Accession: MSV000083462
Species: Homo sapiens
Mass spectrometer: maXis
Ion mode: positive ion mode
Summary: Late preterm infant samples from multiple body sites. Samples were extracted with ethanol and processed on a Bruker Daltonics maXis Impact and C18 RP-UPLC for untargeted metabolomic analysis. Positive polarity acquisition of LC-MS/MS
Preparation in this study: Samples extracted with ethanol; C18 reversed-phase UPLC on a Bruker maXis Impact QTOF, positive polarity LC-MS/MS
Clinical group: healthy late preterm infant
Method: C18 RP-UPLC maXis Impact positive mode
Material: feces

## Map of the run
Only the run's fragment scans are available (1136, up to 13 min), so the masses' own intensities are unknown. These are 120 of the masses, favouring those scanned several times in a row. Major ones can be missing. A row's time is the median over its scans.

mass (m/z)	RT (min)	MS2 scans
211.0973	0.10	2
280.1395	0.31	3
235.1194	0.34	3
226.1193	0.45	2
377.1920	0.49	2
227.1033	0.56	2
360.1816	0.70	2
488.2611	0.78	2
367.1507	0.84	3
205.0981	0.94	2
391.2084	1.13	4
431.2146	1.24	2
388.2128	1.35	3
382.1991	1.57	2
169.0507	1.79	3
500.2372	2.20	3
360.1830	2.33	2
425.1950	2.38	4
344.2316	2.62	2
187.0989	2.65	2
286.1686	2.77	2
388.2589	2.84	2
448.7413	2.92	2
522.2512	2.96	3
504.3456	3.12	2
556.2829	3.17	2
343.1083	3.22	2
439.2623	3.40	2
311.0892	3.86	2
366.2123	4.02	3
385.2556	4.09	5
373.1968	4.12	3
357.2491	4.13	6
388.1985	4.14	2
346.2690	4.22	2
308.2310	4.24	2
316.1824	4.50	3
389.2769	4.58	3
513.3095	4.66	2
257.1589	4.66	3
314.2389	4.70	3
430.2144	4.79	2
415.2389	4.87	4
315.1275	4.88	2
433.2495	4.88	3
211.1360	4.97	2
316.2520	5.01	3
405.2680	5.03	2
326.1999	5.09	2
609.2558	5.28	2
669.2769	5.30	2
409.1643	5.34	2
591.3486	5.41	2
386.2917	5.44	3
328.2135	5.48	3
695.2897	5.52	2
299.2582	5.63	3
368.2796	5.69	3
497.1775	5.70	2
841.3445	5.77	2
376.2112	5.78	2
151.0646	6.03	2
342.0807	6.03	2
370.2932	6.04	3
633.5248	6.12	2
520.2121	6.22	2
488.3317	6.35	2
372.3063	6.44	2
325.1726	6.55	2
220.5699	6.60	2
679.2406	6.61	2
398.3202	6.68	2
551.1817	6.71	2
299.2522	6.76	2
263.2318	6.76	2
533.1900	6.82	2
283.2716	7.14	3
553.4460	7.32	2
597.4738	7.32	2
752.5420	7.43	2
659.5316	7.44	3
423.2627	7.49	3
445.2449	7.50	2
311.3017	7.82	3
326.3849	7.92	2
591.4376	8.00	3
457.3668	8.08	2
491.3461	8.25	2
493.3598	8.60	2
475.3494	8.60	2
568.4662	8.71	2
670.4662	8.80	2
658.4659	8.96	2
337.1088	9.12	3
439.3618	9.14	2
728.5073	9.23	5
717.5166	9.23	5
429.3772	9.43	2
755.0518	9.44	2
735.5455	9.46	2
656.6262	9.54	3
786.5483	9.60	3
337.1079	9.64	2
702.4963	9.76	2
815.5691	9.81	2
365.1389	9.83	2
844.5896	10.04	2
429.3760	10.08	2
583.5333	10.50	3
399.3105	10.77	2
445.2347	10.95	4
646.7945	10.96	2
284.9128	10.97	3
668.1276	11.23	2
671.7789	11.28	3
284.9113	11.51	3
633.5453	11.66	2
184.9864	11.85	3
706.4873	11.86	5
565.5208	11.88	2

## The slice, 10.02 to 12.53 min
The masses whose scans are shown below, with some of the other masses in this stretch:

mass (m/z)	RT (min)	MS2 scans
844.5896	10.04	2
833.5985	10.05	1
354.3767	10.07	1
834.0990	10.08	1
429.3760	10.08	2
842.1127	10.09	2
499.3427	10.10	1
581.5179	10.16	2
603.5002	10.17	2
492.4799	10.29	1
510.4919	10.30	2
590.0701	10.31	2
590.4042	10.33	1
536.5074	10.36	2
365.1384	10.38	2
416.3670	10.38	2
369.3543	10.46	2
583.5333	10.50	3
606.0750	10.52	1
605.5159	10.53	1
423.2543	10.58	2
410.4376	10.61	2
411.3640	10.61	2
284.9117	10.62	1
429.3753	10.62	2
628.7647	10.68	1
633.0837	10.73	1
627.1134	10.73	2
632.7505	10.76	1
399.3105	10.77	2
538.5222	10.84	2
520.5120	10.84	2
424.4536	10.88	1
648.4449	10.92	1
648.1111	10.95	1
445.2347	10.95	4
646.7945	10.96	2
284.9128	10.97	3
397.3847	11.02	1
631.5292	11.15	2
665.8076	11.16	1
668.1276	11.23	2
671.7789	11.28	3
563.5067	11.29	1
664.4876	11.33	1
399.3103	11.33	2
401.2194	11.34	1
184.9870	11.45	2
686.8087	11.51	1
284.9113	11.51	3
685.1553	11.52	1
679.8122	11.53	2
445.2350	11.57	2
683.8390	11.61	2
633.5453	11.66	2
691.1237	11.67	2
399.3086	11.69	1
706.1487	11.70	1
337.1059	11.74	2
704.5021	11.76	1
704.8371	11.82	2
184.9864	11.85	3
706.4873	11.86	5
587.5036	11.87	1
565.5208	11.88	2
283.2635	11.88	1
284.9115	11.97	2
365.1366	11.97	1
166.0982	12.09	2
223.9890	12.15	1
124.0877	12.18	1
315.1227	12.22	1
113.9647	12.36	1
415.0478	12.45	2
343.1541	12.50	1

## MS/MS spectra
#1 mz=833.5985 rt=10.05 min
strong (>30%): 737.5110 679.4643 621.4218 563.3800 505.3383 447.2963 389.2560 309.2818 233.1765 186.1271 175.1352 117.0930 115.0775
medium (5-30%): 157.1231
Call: No formula scored well. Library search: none.

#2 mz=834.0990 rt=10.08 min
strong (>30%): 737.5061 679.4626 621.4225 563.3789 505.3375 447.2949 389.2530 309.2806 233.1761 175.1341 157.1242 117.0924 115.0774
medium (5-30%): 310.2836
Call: No formula scored well. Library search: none.

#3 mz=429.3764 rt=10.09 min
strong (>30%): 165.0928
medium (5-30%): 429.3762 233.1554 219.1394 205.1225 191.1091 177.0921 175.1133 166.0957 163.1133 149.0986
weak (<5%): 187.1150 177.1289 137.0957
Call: The ion is C29H49O2+. Likely class: Prenol lipids. This scan alone may not settle the call.
Peak formulas, by exact mass:
- 137.0957 = C9H13O+
- 149.0986 = C10H13O+
- 163.1133 = C11H15O+
- 165.0928 = C10H13O2+
- 175.1133 = C12H15O+
- 177.0921 = C11H13O2+
- 177.1289 = C12H17O+
- 187.1150 = C13H15O+
- 191.1091 = C12H15O2+
- 205.1225 = C13H17O2+
- 219.1394 = C14H19O2+
- 233.1554 = C15H21O2+
- 429.3762 = C29H49O2+ (precursor)

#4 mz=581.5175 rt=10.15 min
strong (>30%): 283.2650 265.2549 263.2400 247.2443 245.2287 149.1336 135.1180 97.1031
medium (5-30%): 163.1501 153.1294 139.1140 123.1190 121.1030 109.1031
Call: Ion formula probably C36H69O5+.
Peak formulas, by exact mass:
- 97.1031 = C7H13+
- 109.1031 = C8H13+
- 121.1030 = C9H13+
- 123.1190 = C9H15+
- 135.1180 = C10H15+
- 139.1140 = C9H15O+
- 149.1336 = C11H17+
- 153.1294 = C10H17O+
- 163.1501 = C12H19+
- 245.2287 = C18H29+
- 247.2443 = C18H31+
- 263.2400 = C18H31O+
- 265.2549 = C18H33O+
- 283.2650 = C18H35O2+

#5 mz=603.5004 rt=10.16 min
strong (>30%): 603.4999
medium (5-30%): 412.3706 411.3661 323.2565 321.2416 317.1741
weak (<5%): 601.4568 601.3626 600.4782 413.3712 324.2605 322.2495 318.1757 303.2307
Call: Likely formula C36H68O5 ([M+Na]+, ion C36H68NaO5+). This ion alone may not settle the call.
Peak formulas, by exact mass:
- 323.2565 = C18H36NaO3+
- 411.3661 = C27H48NaO+
- 603.4999 = C36H68NaO5+ (precursor)

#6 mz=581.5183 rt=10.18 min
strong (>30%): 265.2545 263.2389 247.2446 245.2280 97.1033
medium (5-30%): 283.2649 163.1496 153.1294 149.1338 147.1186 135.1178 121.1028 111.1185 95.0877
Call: Elutes with scan 5, and together they fit one molecule, C36H68O5, as [M+Na]+ there and [M+H]+ here. That would make the ion C36H69O5+.
Peak formulas, by exact mass:
- 95.0877 = C7H11+
- 97.1033 = C7H13+
- 111.1185 = C8H15+
- 121.1028 = C9H13+
- 135.1178 = C10H15+
- 147.1186 = C11H15+
- 149.1338 = C11H17+
- 153.1294 = C10H17O+
- 163.1496 = C12H19+
- 245.2280 = C18H29+
- 247.2446 = C18H31+
- 263.2389 = C18H31O+
- 265.2545 = C18H33O+
- 283.2649 = C18H35O2+

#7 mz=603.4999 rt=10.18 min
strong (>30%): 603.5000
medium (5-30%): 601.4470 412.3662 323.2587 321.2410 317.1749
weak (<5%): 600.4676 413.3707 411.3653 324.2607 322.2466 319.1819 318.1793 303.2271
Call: Ion formula probably C36H68NaO5+.
Possible structures for C36H68O5 [M+Na]+ (probability):
- [(Z,12R)-12-hydroxyoctadec-9-enoyl] 12-hydroxyoctadecanoate, CCCCCCC(O)CC=CCCCCCCCC(=O)OC(=O)CCCCCCCCCCC(O)CCCCCC: 9%
- 10-[(E)-17-carboxyheptadec-6-en-9-yl]oxyoctadecanoic acid, CCCCCC=CCC(CCCCCCCCC(=O)O)OC(CCCCCCCC)CCCCCCCCC(=O)O: 8%
- 12-(12-hydroxyoctadecanoyloxy)octadec-9-enoic acid, CCCCCCC(O)CCCCCCCCCCC(=O)OC(CC=CCCCCCCCC(=O)O)CCCCCC: 7%
- none of these: 76%
Peak formulas, by exact mass:
- 321.2410 = C18H34NaO3+
- 411.3653 = C27H48NaO+
- 603.5000 = C36H68NaO5+ (precursor)

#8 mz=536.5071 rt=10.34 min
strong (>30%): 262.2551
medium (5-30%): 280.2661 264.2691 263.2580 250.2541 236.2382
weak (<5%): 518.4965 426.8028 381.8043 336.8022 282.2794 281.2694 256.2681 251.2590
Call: Tentatively the lipid Cer 34:2;O2 (C34H65NO3, [M+H]+).
Peak formulas, by exact mass:
- 236.2382 = C16H30N+
- 250.2541 = C17H32N+
- 262.2551 = C18H32N+
- 264.2691 = C18H34N+
- 280.2661 = C18H34NO+
- 518.4965 = C34H64NO2+ loss of H2O

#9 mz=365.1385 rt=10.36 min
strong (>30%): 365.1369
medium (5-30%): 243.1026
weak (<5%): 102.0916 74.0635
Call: Ion formula probably C20H22NaO5+. This scan alone may not settle the call.

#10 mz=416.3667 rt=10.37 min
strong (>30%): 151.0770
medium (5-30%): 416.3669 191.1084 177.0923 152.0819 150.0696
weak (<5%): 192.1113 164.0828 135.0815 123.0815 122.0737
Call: Ranked ion formulas (unconfirmed): C24H51NO2P+ 0.37; C26H46N3O+ 0.26. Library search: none.

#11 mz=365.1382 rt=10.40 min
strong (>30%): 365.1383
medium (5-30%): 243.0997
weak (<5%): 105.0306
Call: Ion formula probably C20H22NaO5+.
Possible structures for C20H22O5 [M+Na]+ (probability):
- Di(propylene glycol) dibenzoate, CC(COCC(C)OC(=O)c1ccccc1)OC(=O)c1ccccc1: 29%
- 2-(2-benzoyloxypropoxy)propyl benzoate, CC(COC(=O)c1ccccc1)OCC(C)OC(=O)c1ccccc1: 9%
- 3-(3-benzoyloxypropoxy)propyl benzoate, O=C(OCCCOCCCOC(=O)c1ccccc1)c1ccccc1: 6%
- [2-(benzoyloxymethyl)-2-(hydroxymethyl)butyl] benzoate, CCC(CO)(COC(=O)c1ccccc1)COC(=O)c1ccccc1: 5%
- none of these: 51%
Peak formulas, by exact mass:
- 105.0306 = C5H6NaO+
- 243.0997 = C13H16NaO3+
- 365.1383 = C20H22NaO5+ (precursor)

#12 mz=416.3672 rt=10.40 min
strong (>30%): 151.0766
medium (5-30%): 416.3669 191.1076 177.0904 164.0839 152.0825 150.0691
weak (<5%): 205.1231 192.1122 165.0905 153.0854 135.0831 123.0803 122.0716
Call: Ranked ion formulas (unconfirmed): C26H46N3O+ 0.36. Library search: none.

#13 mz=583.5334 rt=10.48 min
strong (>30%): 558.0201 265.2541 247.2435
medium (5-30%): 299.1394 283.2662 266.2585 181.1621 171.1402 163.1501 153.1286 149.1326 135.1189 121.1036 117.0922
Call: Likely formula C36H70O5 ([M+H]+, ion C36H71O5+).
Possible structures for C36H70O5 [M+H]+ (probability):
- 12-(12-hydroxyoctadecanoyloxy)octadecanoic acid, CCCCCCC(O)CCCCCCCCCCC(=O)OC(CCCCCC)CCCCCCCCCCC(=O)O: 16%
- 12-(7-hydroxyoctadecanoyloxy)octadecanoic acid, CCCCCCCCCCCC(O)CCCCCC(=O)OC(CCCCCC)CCCCCCCCCCC(=O)O: 5%
- 8-hydroxyoctadecanoyl 8-hydroxyoctadecanoate, CCCCCCCCCCC(O)CCCCCCC(=O)OC(=O)CCCCCCC(O)CCCCCCCCCC: 3%
- none of these: 76%
Peak formulas, by exact mass:
- 117.0922 = C6H13O2+
- 121.1036 = C9H13+
- 135.1189 = C10H15+
- 149.1326 = C11H17+
- 153.1286 = C10H17O+
- 163.1501 = C12H19+
- 171.1402 = C10H19O2+
- 181.1621 = C12H21O+
- 247.2435 = C18H31+
- 265.2541 = C18H33O+
- 283.2662 = C18H35O2+

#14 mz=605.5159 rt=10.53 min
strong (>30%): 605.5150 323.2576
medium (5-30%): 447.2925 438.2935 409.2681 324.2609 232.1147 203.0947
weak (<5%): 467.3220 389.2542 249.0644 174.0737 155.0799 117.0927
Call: Appears at about the same time as scan 13, and together they fit one molecule, C36H70O5, as [M+H]+ there and [M+Na]+ here. The ion is then C36H70NaO5+.

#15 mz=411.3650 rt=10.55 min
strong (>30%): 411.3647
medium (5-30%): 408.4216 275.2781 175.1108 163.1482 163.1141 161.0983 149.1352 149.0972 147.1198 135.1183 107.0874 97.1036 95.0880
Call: Ion formula probably C29H47O+. Likely class: Steroids and steroid derivatives.
Possible structures for C29H46O [M+H]+ (probability):
- CC=C(CCC(C)C1CCC2C3CCC4=C(C)C(=O)CC4(C)C3CCC12C)C(C)C: 10%
- CC=C(CCC(C)C1CCC2C3CC=C4CC(=O)CCC4(C)C3CCC12C)C(C)C: 8%
- Stigmasta-4,6-dien-3-one, CCC(CCC(C)C1CCC2C3C=CC4=CC(=O)CCC4(C)C3CCC12C)C(C)C: 5%
- CCC(CCC(C)C1CCC2C3CC=C4CC(=O)CCC4(C)C3C=CC12C)C(C)C: 5%
- CCC(CCC(C)C1CCC2C3CC=C4CC(=O)CCC4(C)C3CCC12C)=C(C)C: 4%
- none of these: 68%
Peak formulas, by exact mass:
- 95.0880 = C7H11+
- 97.1036 = C7H13+
- 107.0874 = C8H11+
- 135.1183 = C10H15+
- 147.1198 = C11H15+
- 149.0972 = C10H13O+
- 149.1352 = C11H17+
- 161.0983 = C11H13O+
- 163.1141 = C11H15O+
- 163.1482 = C12H19+
- 275.2781 = C20H35+
- 411.3647 = C29H47O+ (precursor)

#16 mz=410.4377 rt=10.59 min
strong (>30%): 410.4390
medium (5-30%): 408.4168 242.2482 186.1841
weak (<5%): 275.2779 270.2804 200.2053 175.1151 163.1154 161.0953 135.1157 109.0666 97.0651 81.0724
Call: Ion formula probably C27H56NO+. This scan alone may not settle the call.

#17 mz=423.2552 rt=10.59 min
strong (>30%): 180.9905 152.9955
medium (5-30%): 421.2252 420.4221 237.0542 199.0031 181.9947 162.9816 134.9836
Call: Tentatively dibutyl 2-dibutoxyphosphorylbutanedioate, CCCCOC(=O)CC(C(=O)OCCCC)P(=O)(OCCCC)OCCCC (C20H39O7P, [M+H]+). This scan alone may not settle the call.
Possible structures for C20H39O7P [M+H]+ (probability):
- dibutyl 2-dibutoxyphosphorylbutanedioate, CCCCOC(=O)CC(C(=O)OCCCC)P(=O)(OCCCC)OCCCC: 57%
- none of these: 43%
Peak formulas, by exact mass:
- 134.9836 = C3H4O4P+
- 152.9955 = C3H6O5P+
- 162.9816 = C4H4O5P+
- 180.9905 = C4H6O6P+
- 237.0542 = C8H14O6P+

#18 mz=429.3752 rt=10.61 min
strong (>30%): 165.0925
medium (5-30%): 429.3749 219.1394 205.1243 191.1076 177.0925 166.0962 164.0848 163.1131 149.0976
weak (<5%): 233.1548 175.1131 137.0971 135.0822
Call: Likely formula C29H48O2 ([M+H]+, ion C29H49O2+). Likely class: Prenol lipids.
Peak formulas, by exact mass:
- 137.0971 = C9H13O+
- 149.0976 = C10H13O+
- 163.1131 = C11H15O+
- 165.0925 = C10H13O2+
- 177.0925 = C11H13O2+
- 191.1076 = C12H15O2+
- 205.1243 = C13H17O2+
- 219.1394 = C14H19O2+
- 429.3749 = C29H49O2+ (precursor)

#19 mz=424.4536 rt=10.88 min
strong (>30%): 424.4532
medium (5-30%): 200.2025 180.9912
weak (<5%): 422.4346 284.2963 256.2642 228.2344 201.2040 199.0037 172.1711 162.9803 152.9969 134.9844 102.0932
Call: Likely formula C28H57NO ([M+H]+, ion C28H58NO+). Likely class: Fatty Acyls. This scan alone may not settle the call.
Possible structures for C28H57NO [M+H]+ (probability):
- N-hexadecyldodecanamide, CCCCCCCCCCCCCCCCNC(=O)CCCCCCCCCCC: 41%
- N-dodecylhexadecanamide, CCCCCCCCCCCCCCCC(=O)NCCCCCCCCCCCC: 13%
- N-octadecyldecanamide, CCCCCCCCCCCCCCCCCCNC(=O)CCCCCCCCC: 7%
- N-octylicosanamide, CCCCCCCCCCCCCCCCCCCC(=O)NCCCCCCCC: 4%
- N-tetradecyltetradecanamide, CCCCCCCCCCCCCCNC(=O)CCCCCCCCCCCCC: 3%
- none of these: 32%
Peak formulas, by exact mass:
- 102.0932 = C5H12NO+
- 172.1711 = C10H22NO+
- 200.2025 = C12H26NO+
- 228.2344 = C14H30NO+
- 256.2642 = C16H34NO+
- 284.2963 = C18H38NO+
- 424.4532 = C28H58NO+ (precursor)

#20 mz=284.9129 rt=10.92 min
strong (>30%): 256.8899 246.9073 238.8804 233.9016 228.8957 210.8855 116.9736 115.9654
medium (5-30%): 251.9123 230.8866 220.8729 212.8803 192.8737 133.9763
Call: Reads as inorganic or metal-containing ion.

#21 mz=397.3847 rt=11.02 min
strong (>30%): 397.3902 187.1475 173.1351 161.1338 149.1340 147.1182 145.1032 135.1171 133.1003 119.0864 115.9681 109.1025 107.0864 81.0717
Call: Ion formula probably C29H49+.
Peak formulas, by exact mass:
- 81.0717 = C6H9+
- 107.0864 = C8H11+
- 109.1025 = C8H13+
- 119.0864 = C9H11+
- 135.1171 = C10H15+
- 145.1032 = C11H13+
- 147.1182 = C11H15+
- 149.1340 = C11H17+
- 161.1338 = C12H17+
- 173.1351 = C13H17+
- 187.1475 = C14H19+
- 397.3902 = C29H49+ (precursor)

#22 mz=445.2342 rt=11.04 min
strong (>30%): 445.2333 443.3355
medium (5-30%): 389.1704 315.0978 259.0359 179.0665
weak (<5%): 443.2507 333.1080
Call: Ion formula probably C20H39NaO7P+.

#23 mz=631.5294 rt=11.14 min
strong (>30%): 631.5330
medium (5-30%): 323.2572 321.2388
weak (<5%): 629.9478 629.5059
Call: Ion formula probably C38H72NaO5+.
Peak formulas, by exact mass:
- 321.2388 = C18H34NaO3+
- 631.5330 = C38H72NaO5+ (precursor)

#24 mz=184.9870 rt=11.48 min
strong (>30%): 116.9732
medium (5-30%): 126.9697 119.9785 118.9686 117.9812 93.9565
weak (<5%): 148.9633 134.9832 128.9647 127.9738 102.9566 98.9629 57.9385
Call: Reads as inorganic or metal-containing ion.

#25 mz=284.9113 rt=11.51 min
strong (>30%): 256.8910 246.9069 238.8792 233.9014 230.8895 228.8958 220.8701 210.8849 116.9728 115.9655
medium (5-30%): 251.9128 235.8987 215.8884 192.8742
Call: Reads as inorganic or metal-containing ion.

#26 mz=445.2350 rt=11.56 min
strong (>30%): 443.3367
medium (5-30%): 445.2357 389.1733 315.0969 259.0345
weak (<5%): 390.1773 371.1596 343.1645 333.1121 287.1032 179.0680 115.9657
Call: Ion formula probably C20H39NaO7P+. Much of the strong signal is not assigned to this ion.

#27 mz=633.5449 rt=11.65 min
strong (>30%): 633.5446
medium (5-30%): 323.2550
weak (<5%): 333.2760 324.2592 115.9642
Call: Ion formula probably C40H73O5+. This scan alone may not settle the call.

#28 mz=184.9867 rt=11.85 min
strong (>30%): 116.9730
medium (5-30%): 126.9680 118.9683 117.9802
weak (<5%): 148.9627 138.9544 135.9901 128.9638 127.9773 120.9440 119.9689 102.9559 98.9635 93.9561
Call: Reads as inorganic or metal-containing ion.

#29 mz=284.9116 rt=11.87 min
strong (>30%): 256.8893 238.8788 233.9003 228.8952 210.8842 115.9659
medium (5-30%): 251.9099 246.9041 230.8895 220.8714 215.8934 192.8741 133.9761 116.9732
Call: Reads as inorganic or metal-containing ion.

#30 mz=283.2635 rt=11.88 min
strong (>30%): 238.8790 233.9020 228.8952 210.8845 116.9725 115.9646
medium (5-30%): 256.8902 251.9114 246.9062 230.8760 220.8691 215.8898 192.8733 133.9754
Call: Reads as inorganic or metal-containing ion.

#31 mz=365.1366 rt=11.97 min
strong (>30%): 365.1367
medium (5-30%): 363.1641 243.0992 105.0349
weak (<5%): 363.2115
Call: Ion formula probably C20H22NaO5+. This scan alone may not settle the call.
Peak formulas, by exact mass:
- 105.0349 = C7H5O+
- 243.0992 = C13H16NaO3+
- 365.1367 = C20H22NaO5+ (precursor)

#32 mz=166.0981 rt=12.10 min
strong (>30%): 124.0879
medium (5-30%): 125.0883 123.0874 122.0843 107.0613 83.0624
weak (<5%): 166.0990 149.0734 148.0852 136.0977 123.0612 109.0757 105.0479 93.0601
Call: Likely formula C8H11N3O ([M+H]+, ion C8H12N3O+).
Possible structures for C8H11N3O [M+H]+ (probability):
- N-(2,5-dimethylpyrimidin-4-yl)acetamide, CC(=O)Nc1nc(C)ncc1C (in silico): 9%
- CC(=O)Nc1cnc(C)nc1C (in silico): 4%
- CC(=O)Nc1nc(C)cnc1C (in silico): 4%
- none of these: 83%
Peak formulas, by exact mass:
- 83.0624 = C4H7N2+ loss of C4H5NO
- 107.0613 = C6H7N2+ loss of C2H5NO
- 124.0879 = C6H10N3+ loss of C2H2O
- 166.0990 = C8H12N3O+ (precursor)

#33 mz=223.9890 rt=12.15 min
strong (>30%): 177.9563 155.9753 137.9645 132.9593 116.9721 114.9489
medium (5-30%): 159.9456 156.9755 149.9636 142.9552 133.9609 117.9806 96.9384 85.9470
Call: Reads as inorganic or metal-containing ion.

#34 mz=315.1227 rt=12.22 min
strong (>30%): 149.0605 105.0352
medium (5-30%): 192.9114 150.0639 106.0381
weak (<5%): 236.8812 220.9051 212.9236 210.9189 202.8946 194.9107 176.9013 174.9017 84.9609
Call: Likely Diethylene glycol dibenzoate, O=C(OCCOCCOC(=O)c1ccccc1)c1ccccc1 (C18H18O5, [M+H]+). This scan alone may not settle the call.
Possible structures for C18H18O5 [M+H]+ (probability):
- Diethylene glycol dibenzoate, O=C(OCCOCCOC(=O)c1ccccc1)c1ccccc1: 73%
- none of these: 27%
Peak formulas, by exact mass:
- 105.0352 = C7H5O+ benzoyl
- 149.0605 = C9H9O2+ (piece *CCOC(=O)c1ccccc1)

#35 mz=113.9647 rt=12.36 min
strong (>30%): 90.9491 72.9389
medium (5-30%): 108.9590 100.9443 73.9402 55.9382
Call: Reads as inorganic or metal-containing ion.

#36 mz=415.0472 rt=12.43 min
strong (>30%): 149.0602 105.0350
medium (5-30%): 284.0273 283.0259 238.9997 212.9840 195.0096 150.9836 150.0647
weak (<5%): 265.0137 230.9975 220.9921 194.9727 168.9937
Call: Ranked ion formulas (unconfirmed): C18H16NaO8S+ 0.16. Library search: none.

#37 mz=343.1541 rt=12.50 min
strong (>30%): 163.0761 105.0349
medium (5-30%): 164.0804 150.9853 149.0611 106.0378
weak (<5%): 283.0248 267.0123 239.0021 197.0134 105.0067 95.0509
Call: Tentatively Di(propylene glycol) dibenzoate, CC(COCC(C)OC(=O)c1ccccc1)OC(=O)c1ccccc1 (C20H22O5, [M+H]+). Likely class: Benzene and substituted derivatives.
Possible structures for C20H22O5 [M+H]+ (probability):
- Di(propylene glycol) dibenzoate, CC(COCC(C)OC(=O)c1ccccc1)OC(=O)c1ccccc1: 60%
- 2-(2-benzoyloxypropoxy)propyl benzoate, CC(COC(=O)c1ccccc1)OCC(C)OC(=O)c1ccccc1: 11%
- 3-(3-benzoyloxypropoxy)propyl benzoate, O=C(OCCCOCCCOC(=O)c1ccccc1)c1ccccc1: 10%
- 2-(1-benzoyloxypropan-2-yloxy)propyl benzoate, CC(COC(=O)c1ccccc1)OC(C)COC(=O)c1ccccc1: 9%
- none of these: 10%
Peak formulas, by exact mass:
- 105.0349 = C7H5O+
- 149.0611 = C9H9O2+
- 163.0761 = C10H11O2+

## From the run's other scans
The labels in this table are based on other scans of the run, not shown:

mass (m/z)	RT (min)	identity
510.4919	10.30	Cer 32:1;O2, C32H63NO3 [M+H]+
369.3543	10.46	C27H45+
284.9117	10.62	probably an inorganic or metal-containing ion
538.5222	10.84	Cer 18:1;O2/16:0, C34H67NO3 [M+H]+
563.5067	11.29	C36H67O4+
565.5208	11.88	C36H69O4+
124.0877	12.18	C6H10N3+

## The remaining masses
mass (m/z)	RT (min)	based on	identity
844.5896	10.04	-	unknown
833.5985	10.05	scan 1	unknown
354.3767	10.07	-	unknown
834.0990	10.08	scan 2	unknown
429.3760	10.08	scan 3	probably C29H49O2+
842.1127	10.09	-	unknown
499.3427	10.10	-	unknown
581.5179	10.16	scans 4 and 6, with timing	probably [M+H]+ of the molecule that gives 603.5002 (C36H68O5)
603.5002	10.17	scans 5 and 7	probably C36H68O5 [M+Na]+
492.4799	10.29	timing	probably [M+H-H2O]+ of the molecule that gives 510.4919 (Cer 32:1;O2)
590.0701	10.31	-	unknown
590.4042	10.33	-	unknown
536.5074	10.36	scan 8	tentatively Cer 34:2;O2, C34H65NO3 [M+H]+
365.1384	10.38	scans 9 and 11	tentatively C20H22NaO5+
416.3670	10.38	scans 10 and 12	unknown
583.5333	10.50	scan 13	probably C36H70O5 [M+H]+
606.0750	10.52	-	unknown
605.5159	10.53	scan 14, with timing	probably [M+Na]+ of the molecule that gives 583.5333 (C36H70O5)
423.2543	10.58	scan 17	tentatively dibutyl 2-dibutoxyphosphorylbutanedioate, C20H39O7P [M+H]+, usually a lab contaminant
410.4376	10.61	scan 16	tentatively C27H56NO+
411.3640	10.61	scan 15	tentatively C29H47O+
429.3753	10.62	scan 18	probably C29H48O2 [M+H]+
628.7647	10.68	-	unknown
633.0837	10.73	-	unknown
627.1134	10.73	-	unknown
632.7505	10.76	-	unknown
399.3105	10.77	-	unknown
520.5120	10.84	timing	probably [M+H-H2O]+ of the molecule that gives 538.5222 (Cer 18:1;O2/16:0)
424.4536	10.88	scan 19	probably C28H57NO [M+H]+
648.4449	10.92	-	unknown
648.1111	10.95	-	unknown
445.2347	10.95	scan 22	tentatively C20H39NaO7P+
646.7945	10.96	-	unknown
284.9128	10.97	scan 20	probably an inorganic or metal-containing ion
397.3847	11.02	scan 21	tentatively C29H49+
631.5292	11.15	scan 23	tentatively C38H72NaO5+
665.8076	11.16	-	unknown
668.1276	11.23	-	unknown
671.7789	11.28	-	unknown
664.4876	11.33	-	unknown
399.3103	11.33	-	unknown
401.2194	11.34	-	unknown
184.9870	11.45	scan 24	probably an inorganic or metal-containing ion
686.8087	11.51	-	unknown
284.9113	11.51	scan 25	probably an inorganic or metal-containing ion
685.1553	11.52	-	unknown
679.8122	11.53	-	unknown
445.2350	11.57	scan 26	tentatively C20H39NaO7P+ (the spectrum may be mixed)
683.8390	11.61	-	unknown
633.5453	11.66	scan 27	tentatively C40H73O5+
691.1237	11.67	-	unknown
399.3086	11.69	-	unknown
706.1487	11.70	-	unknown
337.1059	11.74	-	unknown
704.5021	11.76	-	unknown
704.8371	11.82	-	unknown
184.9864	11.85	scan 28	probably an inorganic or metal-containing ion
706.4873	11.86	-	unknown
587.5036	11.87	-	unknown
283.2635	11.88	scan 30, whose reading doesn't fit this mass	unknown
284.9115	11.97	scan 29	probably an inorganic or metal-containing ion
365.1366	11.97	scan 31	tentatively C20H22NaO5+
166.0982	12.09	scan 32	probably C8H11N3O [M+H]+
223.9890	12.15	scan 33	probably an inorganic or metal-containing ion
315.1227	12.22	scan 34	likely Diethylene glycol dibenzoate, C18H18O5 [M+H]+, usually a lab contaminant
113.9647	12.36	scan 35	probably an inorganic or metal-containing ion
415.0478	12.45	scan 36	unknown
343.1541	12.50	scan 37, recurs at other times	tentatively Di(propylene glycol) dibenzoate, C20H22O5 [M+H]+, usually a lab contaminant (perhaps background, or a peak's tail)

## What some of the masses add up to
- At 10.17 min, 2 masses probably come from one molecule, C36H68O5: 603.5002 [M+Na]+ and 581.5179 [M+H]+.
- At 10.30 min, 2 masses probably come from one molecule, Cer 32:1;O2 (C32H63NO3): 510.4919 [M+H]+ and 492.4799 [M+H-H2O]+.
- At 10.50 min, 2 masses probably come from one molecule, C36H70O5: 583.5333 [M+H]+ and 605.5159 [M+Na]+.
- At 10.84 min, 2 masses probably come from one molecule, Cer 18:1;O2/16:0 (C34H67NO3): 538.5222 [M+H]+ and 520.5120 [M+H-H2O]+.